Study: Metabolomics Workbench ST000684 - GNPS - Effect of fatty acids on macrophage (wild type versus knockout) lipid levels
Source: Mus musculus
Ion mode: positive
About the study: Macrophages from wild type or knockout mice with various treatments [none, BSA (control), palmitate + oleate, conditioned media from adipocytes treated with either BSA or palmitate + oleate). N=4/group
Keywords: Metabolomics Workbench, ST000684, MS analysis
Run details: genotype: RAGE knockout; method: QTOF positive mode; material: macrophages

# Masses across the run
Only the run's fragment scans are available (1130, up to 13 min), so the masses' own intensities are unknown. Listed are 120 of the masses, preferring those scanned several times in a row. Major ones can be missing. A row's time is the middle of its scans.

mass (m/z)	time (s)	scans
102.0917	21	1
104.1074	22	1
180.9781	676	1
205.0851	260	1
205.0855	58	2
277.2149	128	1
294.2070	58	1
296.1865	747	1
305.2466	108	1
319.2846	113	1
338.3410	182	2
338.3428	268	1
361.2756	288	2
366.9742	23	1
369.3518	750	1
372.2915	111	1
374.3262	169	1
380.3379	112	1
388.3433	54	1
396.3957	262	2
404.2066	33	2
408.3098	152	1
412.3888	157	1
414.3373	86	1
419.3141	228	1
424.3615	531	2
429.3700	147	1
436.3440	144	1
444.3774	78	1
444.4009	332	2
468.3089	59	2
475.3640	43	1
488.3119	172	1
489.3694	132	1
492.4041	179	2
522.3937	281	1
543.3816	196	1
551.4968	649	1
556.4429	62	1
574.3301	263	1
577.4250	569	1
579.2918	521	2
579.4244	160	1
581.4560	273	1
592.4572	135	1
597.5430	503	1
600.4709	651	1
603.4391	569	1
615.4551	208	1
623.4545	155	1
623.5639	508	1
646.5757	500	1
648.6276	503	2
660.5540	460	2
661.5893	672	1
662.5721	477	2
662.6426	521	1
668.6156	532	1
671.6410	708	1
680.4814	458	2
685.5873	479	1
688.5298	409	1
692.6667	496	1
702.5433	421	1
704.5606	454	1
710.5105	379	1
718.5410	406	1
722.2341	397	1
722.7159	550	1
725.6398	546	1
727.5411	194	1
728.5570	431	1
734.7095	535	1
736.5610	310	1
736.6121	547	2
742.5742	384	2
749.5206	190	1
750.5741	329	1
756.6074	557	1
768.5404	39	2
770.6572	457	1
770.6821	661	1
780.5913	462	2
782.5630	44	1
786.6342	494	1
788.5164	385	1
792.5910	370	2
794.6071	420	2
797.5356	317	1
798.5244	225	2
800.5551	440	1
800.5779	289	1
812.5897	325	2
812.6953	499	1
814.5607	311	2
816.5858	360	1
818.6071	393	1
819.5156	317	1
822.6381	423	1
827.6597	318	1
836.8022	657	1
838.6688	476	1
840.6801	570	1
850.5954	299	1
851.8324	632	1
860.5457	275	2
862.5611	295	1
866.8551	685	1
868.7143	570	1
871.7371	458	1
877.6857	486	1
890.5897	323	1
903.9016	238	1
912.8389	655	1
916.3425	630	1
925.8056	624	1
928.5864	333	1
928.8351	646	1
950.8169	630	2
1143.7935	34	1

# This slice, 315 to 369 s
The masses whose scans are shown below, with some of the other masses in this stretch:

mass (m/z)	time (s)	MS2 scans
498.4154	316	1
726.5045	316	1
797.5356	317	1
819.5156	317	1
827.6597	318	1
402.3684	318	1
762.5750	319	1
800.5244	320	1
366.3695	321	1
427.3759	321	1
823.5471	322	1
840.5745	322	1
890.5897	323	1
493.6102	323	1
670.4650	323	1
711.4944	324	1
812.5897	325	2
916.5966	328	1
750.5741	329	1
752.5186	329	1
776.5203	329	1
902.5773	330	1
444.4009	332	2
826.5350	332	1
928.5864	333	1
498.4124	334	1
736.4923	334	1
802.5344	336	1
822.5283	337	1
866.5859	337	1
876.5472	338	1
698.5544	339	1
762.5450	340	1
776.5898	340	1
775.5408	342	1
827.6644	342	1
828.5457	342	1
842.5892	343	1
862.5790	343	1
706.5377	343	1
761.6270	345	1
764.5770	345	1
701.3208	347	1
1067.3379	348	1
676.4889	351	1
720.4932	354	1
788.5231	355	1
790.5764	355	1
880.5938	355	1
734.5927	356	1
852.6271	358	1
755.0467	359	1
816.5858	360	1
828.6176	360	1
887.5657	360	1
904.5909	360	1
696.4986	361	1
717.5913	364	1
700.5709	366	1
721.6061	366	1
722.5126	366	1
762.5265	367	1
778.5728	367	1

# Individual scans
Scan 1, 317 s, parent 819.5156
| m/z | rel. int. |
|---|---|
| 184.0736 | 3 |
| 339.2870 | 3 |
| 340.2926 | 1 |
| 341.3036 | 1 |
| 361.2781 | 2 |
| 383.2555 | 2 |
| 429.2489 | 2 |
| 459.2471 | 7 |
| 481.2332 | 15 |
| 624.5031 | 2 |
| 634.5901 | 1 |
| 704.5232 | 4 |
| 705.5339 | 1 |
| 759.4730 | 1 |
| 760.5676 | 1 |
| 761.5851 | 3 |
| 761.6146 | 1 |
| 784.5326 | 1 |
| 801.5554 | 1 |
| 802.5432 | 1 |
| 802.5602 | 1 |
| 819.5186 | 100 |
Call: Tentative composition C44H77NaO10P+.
Assigned peaks: 819.5186 = C44H77NaO10P+ precursor; 341.3036 = C21H41O3+

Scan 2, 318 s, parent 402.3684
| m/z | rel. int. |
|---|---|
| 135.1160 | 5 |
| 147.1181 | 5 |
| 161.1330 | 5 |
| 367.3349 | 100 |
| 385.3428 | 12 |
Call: Neutral losses: NH3 to 385.3428. Formula candidates: C22H48N3O3+, score 0.74. Top candidate: [M+H]+ of C22H47N3O3. Under C22H48N3O3+: assigned product ions: 385.3428 C22H45N2O3+, 367.3349 C22H43N2O2+, 161.1330 C12H17+, 147.1181 C11H15+, 135.1160 C10H15+.

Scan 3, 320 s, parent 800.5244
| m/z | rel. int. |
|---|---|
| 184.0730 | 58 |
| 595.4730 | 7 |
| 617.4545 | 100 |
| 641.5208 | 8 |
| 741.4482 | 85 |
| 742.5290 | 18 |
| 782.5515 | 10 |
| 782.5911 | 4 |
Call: A weak lead: PC 36:6, C44H76NO8P, [M+Na]+.
Assigned peaks: 741.4482 = C41H67NaO8P+

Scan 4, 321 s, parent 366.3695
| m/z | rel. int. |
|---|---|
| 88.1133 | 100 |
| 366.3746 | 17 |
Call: Tentative composition C24H48NO+.
Assigned peaks: 366.3746 = C24H48NO+ precursor; 88.1133 = C5H14N+

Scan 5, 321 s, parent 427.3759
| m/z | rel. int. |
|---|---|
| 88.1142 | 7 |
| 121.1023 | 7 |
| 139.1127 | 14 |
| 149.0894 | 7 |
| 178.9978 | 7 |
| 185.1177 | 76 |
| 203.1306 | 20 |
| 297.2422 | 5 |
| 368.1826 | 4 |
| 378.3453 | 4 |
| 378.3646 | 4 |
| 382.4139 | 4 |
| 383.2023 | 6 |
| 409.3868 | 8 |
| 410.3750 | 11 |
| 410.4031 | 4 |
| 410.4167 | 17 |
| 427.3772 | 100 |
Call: Ion C26H51O4+, likely [M+H]+ of C26H50O4; structure open. Class: Fatty Acyls. This scan alone may not settle the call.
Assigned peaks: 427.3772 = C26H51O4+ precursor; 297.2422 = C18H33O3+; 185.1177 = C10H17O3+; 139.1127 = C9H15O+; 121.1023 = C9H13+

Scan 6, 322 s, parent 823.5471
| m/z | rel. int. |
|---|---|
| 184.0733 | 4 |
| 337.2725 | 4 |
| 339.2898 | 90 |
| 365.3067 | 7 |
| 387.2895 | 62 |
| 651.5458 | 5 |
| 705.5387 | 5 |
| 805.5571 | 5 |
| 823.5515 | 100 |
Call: Ion C46H80O10P+, likely [M+H]+ of C46H79O10P; structure open. Class: Glycerophospholipids.
Assigned peaks: 823.5515 = C46H80O10P+ precursor; 387.2895 = C25H39O3+; 365.3067 = C23H41O3+; 339.2898 = C21H39O3+; 337.2725 = C21H37O3+

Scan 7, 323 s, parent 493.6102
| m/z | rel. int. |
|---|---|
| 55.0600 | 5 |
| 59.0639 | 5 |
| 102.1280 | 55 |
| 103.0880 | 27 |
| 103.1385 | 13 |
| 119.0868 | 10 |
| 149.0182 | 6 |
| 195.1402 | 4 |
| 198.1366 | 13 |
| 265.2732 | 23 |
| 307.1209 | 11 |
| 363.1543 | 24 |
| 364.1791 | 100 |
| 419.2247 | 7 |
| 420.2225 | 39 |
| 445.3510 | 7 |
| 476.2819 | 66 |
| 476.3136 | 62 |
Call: By mass alone: 119.0868 C9H11+, 102.1280 C6H16N+.

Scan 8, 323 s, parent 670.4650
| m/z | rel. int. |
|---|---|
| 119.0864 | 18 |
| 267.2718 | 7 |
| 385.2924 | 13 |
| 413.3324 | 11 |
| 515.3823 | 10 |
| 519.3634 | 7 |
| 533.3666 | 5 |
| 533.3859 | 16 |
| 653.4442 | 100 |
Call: Ion C40H64NO7+, likely [M+NH4]+ of C40H60O7; structure open.
Assigned peaks: 653.4442 = C40H61O7+; 533.3859 = C32H53O6+; 385.2924 = C22H41O5+; 119.0864 = C9H11+

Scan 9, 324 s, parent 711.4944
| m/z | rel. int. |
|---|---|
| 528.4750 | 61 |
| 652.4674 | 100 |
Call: Tentative composition C42H67N2O7+. Another ion of the same compound would help confirm this.

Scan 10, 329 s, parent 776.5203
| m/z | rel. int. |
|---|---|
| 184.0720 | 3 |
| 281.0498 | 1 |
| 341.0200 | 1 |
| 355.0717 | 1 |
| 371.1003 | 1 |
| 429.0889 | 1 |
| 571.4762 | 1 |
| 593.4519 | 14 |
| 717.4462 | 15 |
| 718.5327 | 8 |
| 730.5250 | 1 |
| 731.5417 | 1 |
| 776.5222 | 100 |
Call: Probably PC 34:4, C42H76NO8P, as [M+Na]+. This scan alone may not settle the call.
Assigned peaks: 776.5222 = C42H76NNaO8P+ precursor; 717.4462 = C39H67NaO8P+

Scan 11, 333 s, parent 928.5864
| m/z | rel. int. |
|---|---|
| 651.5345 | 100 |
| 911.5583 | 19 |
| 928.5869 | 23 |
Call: A weak lead: PI 40:6, C49H83O13P, [M+NH4]+.
Assigned peaks: 928.5869 = C49H87NO13P+ precursor; 911.5583 = C49H84O13P+

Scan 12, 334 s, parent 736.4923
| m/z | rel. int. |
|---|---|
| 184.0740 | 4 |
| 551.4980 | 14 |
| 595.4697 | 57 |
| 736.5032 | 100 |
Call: Composition C41H71NO8P+; not identified further.

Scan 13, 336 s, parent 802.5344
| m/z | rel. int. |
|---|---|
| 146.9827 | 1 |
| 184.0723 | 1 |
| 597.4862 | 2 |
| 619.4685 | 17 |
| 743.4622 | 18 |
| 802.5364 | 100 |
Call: Probably PC 36:5, C44H78NO8P, as [M+Na]+.
Assigned peaks: 802.5364 = C44H78NNaO8P+ precursor; 743.4622 = C41H69NaO8P+; 146.9827 = C2H5NaO4P+

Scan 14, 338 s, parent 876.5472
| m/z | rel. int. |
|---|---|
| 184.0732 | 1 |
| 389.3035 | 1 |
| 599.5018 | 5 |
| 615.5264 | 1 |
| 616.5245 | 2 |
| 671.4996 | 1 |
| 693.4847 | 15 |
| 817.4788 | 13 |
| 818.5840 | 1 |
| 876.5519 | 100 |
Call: Ion C50H80NNaO8P+, likely [M+Na]+ of C50H80NO8P; structure open. Class: Glycerophospholipids. This scan alone may not settle the call.
Assigned peaks: 876.5519 = C50H80NNaO8P+ precursor; 817.4788 = C47H71NaO8P+

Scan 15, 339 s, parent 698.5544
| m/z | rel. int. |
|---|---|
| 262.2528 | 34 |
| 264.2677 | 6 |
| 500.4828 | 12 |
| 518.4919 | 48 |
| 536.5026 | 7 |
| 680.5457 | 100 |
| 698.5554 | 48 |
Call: A weak lead: HexCer 34:2;O2, C40H75NO8, [M+H]+.
Assigned peaks: 698.5554 = C40H76NO8+ precursor; 680.5457 = C40H74NO7+; 536.5026 = C34H66NO3+; 518.4919 = C34H64NO2+; 500.4828 = C34H62NO+; 264.2677 = C18H34N+; 262.2528 = C18H32N+

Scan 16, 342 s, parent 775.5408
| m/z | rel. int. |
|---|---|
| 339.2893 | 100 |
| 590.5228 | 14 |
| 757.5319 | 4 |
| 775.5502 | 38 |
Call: Ion C42H80O10P+, likely [M+H]+ of C42H79O10P; structure open. Class: Glycerophospholipids.
Assigned peaks: 775.5502 = C42H80O10P+ precursor; 339.2893 = C21H39O3+

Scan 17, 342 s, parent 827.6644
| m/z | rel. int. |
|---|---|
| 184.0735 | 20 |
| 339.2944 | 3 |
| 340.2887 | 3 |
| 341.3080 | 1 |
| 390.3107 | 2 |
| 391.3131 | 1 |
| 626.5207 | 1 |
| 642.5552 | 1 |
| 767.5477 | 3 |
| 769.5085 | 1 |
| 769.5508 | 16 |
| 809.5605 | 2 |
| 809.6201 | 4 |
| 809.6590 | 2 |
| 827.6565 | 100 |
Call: Tentative composition C47H92N2O7P+.
Assigned peaks: 827.6565 = C47H92N2O7P+ precursor; 809.6590 = C47H90N2O6P+; 642.5552 = C38H77NO4P+; 390.3107 = C21H45NO3P+; 184.0735 = C5H15NO4P+

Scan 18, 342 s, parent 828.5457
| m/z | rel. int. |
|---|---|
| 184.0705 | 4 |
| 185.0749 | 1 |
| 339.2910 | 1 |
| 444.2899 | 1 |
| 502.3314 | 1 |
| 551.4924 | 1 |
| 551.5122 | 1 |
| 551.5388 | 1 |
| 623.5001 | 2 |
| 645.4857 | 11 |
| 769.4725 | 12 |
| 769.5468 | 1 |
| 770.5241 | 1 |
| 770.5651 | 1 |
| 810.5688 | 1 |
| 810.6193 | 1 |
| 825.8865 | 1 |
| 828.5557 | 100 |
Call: Ion C46H80NNaO8P+, likely [M+Na]+ of C46H80NO8P; structure open. Class: Glycerophospholipids.
Assigned peaks: 828.5557 = C46H80NNaO8P+ precursor; 769.4725 = C43H71NaO8P+; 551.5388 = C36H71O3+; 551.5122 = C37H68NaO+; 339.2910 = C21H39O3+

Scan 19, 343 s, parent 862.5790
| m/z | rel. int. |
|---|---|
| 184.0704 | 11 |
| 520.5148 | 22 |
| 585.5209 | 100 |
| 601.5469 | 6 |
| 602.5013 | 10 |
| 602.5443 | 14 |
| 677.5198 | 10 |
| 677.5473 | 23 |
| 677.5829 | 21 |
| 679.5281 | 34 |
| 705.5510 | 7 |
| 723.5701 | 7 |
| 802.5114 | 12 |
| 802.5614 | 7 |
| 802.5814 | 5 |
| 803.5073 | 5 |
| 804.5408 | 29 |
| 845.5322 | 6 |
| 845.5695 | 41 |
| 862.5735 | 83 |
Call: Tentative composition C45H85NO12P+. This scan alone may not settle the call.
Assigned peaks: 862.5735 = C45H85NO12P+ precursor; 804.5408 = C42H79NO11P+; 803.5073 = C42H76O12P+; 802.5614 = C43H81NO10P+; 723.5701 = C43H80O6P+; 677.5829 = C39H82O6P+; 677.5473 = C38H78O7P+; 585.5209 = C39H69O3+

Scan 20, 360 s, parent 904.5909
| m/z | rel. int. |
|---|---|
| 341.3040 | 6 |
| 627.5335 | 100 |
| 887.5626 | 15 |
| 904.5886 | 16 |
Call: Ion C47H87NO13P+, likely [M+NH4]+ of C47H83O13P; structure open. Class: Glycerophospholipids.
Assigned peaks: 904.5886 = C47H87NO13P+ precursor; 887.5626 = C47H84O13P+; 627.5335 = C41H71O4+; 341.3040 = C21H41O3+

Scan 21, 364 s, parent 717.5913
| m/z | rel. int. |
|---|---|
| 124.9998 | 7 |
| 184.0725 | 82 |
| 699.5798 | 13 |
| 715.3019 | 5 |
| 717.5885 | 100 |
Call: Fragments are those of a sphingomyelin. Mass fits SM 35:1;O2, C40H81N2O6P, as [M+H]+. Sum composition; the individual chains are not resolved.
Assigned peaks: 717.5885 = C40H82N2O6P+ precursor; 699.5798 = C40H80N2O5P+; 184.0725 = C5H15NO4P+; 124.9998 = C2H6O4P+

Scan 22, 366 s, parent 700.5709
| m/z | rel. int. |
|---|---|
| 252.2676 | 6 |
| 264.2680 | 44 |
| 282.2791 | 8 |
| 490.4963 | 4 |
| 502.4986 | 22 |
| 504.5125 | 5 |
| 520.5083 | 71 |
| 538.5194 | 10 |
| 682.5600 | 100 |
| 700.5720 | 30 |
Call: [M+H]+ of HexCer 18:1;O2/16:0, C40H77NO8 (rule-based lipid annotation).
Assigned peaks: 700.5720 = C40H78NO8+ precursor; 682.5600 = C40H76NO7+; 538.5194 = C34H68NO3+; 520.5083 = C34H66NO2+; 504.5125 = C34H66NO+; 502.4986 = C34H64NO+; 490.4963 = C33H64NO+; 282.2791 = C18H36NO+; 264.2680 = C18H34N+; 252.2676 = C17H34N+

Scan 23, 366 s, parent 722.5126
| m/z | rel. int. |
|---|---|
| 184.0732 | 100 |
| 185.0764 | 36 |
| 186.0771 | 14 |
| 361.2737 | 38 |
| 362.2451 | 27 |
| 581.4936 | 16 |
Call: Composition C41H73NO7P+; not identified further. Class: Glycerophospholipids.
Assigned peaks: 581.4936 = C39H65O3+; 361.2737 = C23H37O3+; 184.0732 = C5H15NO4P+

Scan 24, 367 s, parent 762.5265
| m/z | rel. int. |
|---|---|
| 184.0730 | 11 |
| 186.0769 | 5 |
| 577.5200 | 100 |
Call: Level 3: PS 34:1 | C40H76NO10P | [M+H]+.
Assigned peaks: 577.5200 = C37H69O4+; 186.0769 = C8H12NO4+

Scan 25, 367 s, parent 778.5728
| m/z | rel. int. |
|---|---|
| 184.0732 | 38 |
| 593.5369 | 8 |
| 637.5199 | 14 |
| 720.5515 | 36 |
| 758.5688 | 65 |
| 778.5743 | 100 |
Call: Formula only (level 4): ion C45H81NO7P+; adduct uncertain.
Assigned peaks: 778.5743 = C45H81NO7P+ precursor; 184.0732 = C5H15NO4P+

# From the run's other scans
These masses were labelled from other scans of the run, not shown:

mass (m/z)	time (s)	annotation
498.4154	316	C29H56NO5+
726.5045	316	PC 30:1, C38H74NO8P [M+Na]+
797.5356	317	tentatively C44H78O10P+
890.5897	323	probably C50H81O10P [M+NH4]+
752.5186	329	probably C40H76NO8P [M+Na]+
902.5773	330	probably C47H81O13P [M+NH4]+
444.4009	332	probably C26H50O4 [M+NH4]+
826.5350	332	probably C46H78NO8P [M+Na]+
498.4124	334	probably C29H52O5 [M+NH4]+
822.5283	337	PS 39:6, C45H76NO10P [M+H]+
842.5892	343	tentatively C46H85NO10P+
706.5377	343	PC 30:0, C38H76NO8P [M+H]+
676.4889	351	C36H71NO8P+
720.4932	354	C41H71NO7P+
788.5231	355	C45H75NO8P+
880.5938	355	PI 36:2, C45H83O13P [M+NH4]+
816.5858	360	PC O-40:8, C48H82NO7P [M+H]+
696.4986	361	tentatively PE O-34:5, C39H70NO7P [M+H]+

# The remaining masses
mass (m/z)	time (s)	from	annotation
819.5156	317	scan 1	tentatively C44H77NaO10P+
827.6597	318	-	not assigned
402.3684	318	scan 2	not assigned
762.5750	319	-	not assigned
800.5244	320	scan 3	tentatively PC 36:6, C44H76NO8P [M+Na]+
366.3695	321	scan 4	tentatively C24H48NO+
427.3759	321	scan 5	probably C26H50O4 [M+H]+
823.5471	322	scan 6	probably C46H79O10P [M+H]+
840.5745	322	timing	probably [M+NH4]+ of the molecule that gives 823.5471 (C46H79O10P)
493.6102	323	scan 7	not assigned
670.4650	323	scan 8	probably C40H60O7 [M+NH4]+
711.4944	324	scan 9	tentatively C42H67N2O7+
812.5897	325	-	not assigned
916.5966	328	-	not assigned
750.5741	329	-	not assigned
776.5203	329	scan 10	likely PC 34:4, C42H76NO8P [M+Na]+
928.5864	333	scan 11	tentatively PI 40:6, C49H83O13P [M+NH4]+
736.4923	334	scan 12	probably C41H71NO8P+
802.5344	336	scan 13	likely PC 36:5, C44H78NO8P [M+Na]+
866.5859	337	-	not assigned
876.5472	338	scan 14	probably C50H80NO8P [M+Na]+
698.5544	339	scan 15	tentatively HexCer 34:2;O2, C40H75NO8 [M+H]+
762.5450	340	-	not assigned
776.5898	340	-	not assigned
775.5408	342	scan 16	probably C42H79O10P [M+H]+
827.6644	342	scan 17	tentatively C47H92N2O7P+
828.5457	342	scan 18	probably C46H80NO8P [M+Na]+
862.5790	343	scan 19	tentatively C45H85NO12P+
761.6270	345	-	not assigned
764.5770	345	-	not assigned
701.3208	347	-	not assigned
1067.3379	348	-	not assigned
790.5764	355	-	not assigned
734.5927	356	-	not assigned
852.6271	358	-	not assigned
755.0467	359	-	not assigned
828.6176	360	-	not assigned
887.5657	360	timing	probably [M+H]+ of the molecule that gives 904.5909 (C47H83O13P)
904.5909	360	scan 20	probably C47H83O13P [M+NH4]+
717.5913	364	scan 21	SM 35:1;O2, C40H81N2O6P [M+H]+
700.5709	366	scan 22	HexCer 18:1;O2/16:0, C40H77NO8 [M+H]+
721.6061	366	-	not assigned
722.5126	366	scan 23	C41H73NO7P+
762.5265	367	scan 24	PS 34:1, C40H76NO10P [M+H]+
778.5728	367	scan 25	C45H81NO7P+

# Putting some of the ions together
- At 322 s, 2 masses probably come from one molecule, C46H79O10P: 823.5471 [M+H]+ and 840.5745 [M+NH4]+.
- At 360 s, 2 masses probably come from one molecule, C47H83O13P: 904.5909 [M+NH4]+ and 887.5657 [M+H]+.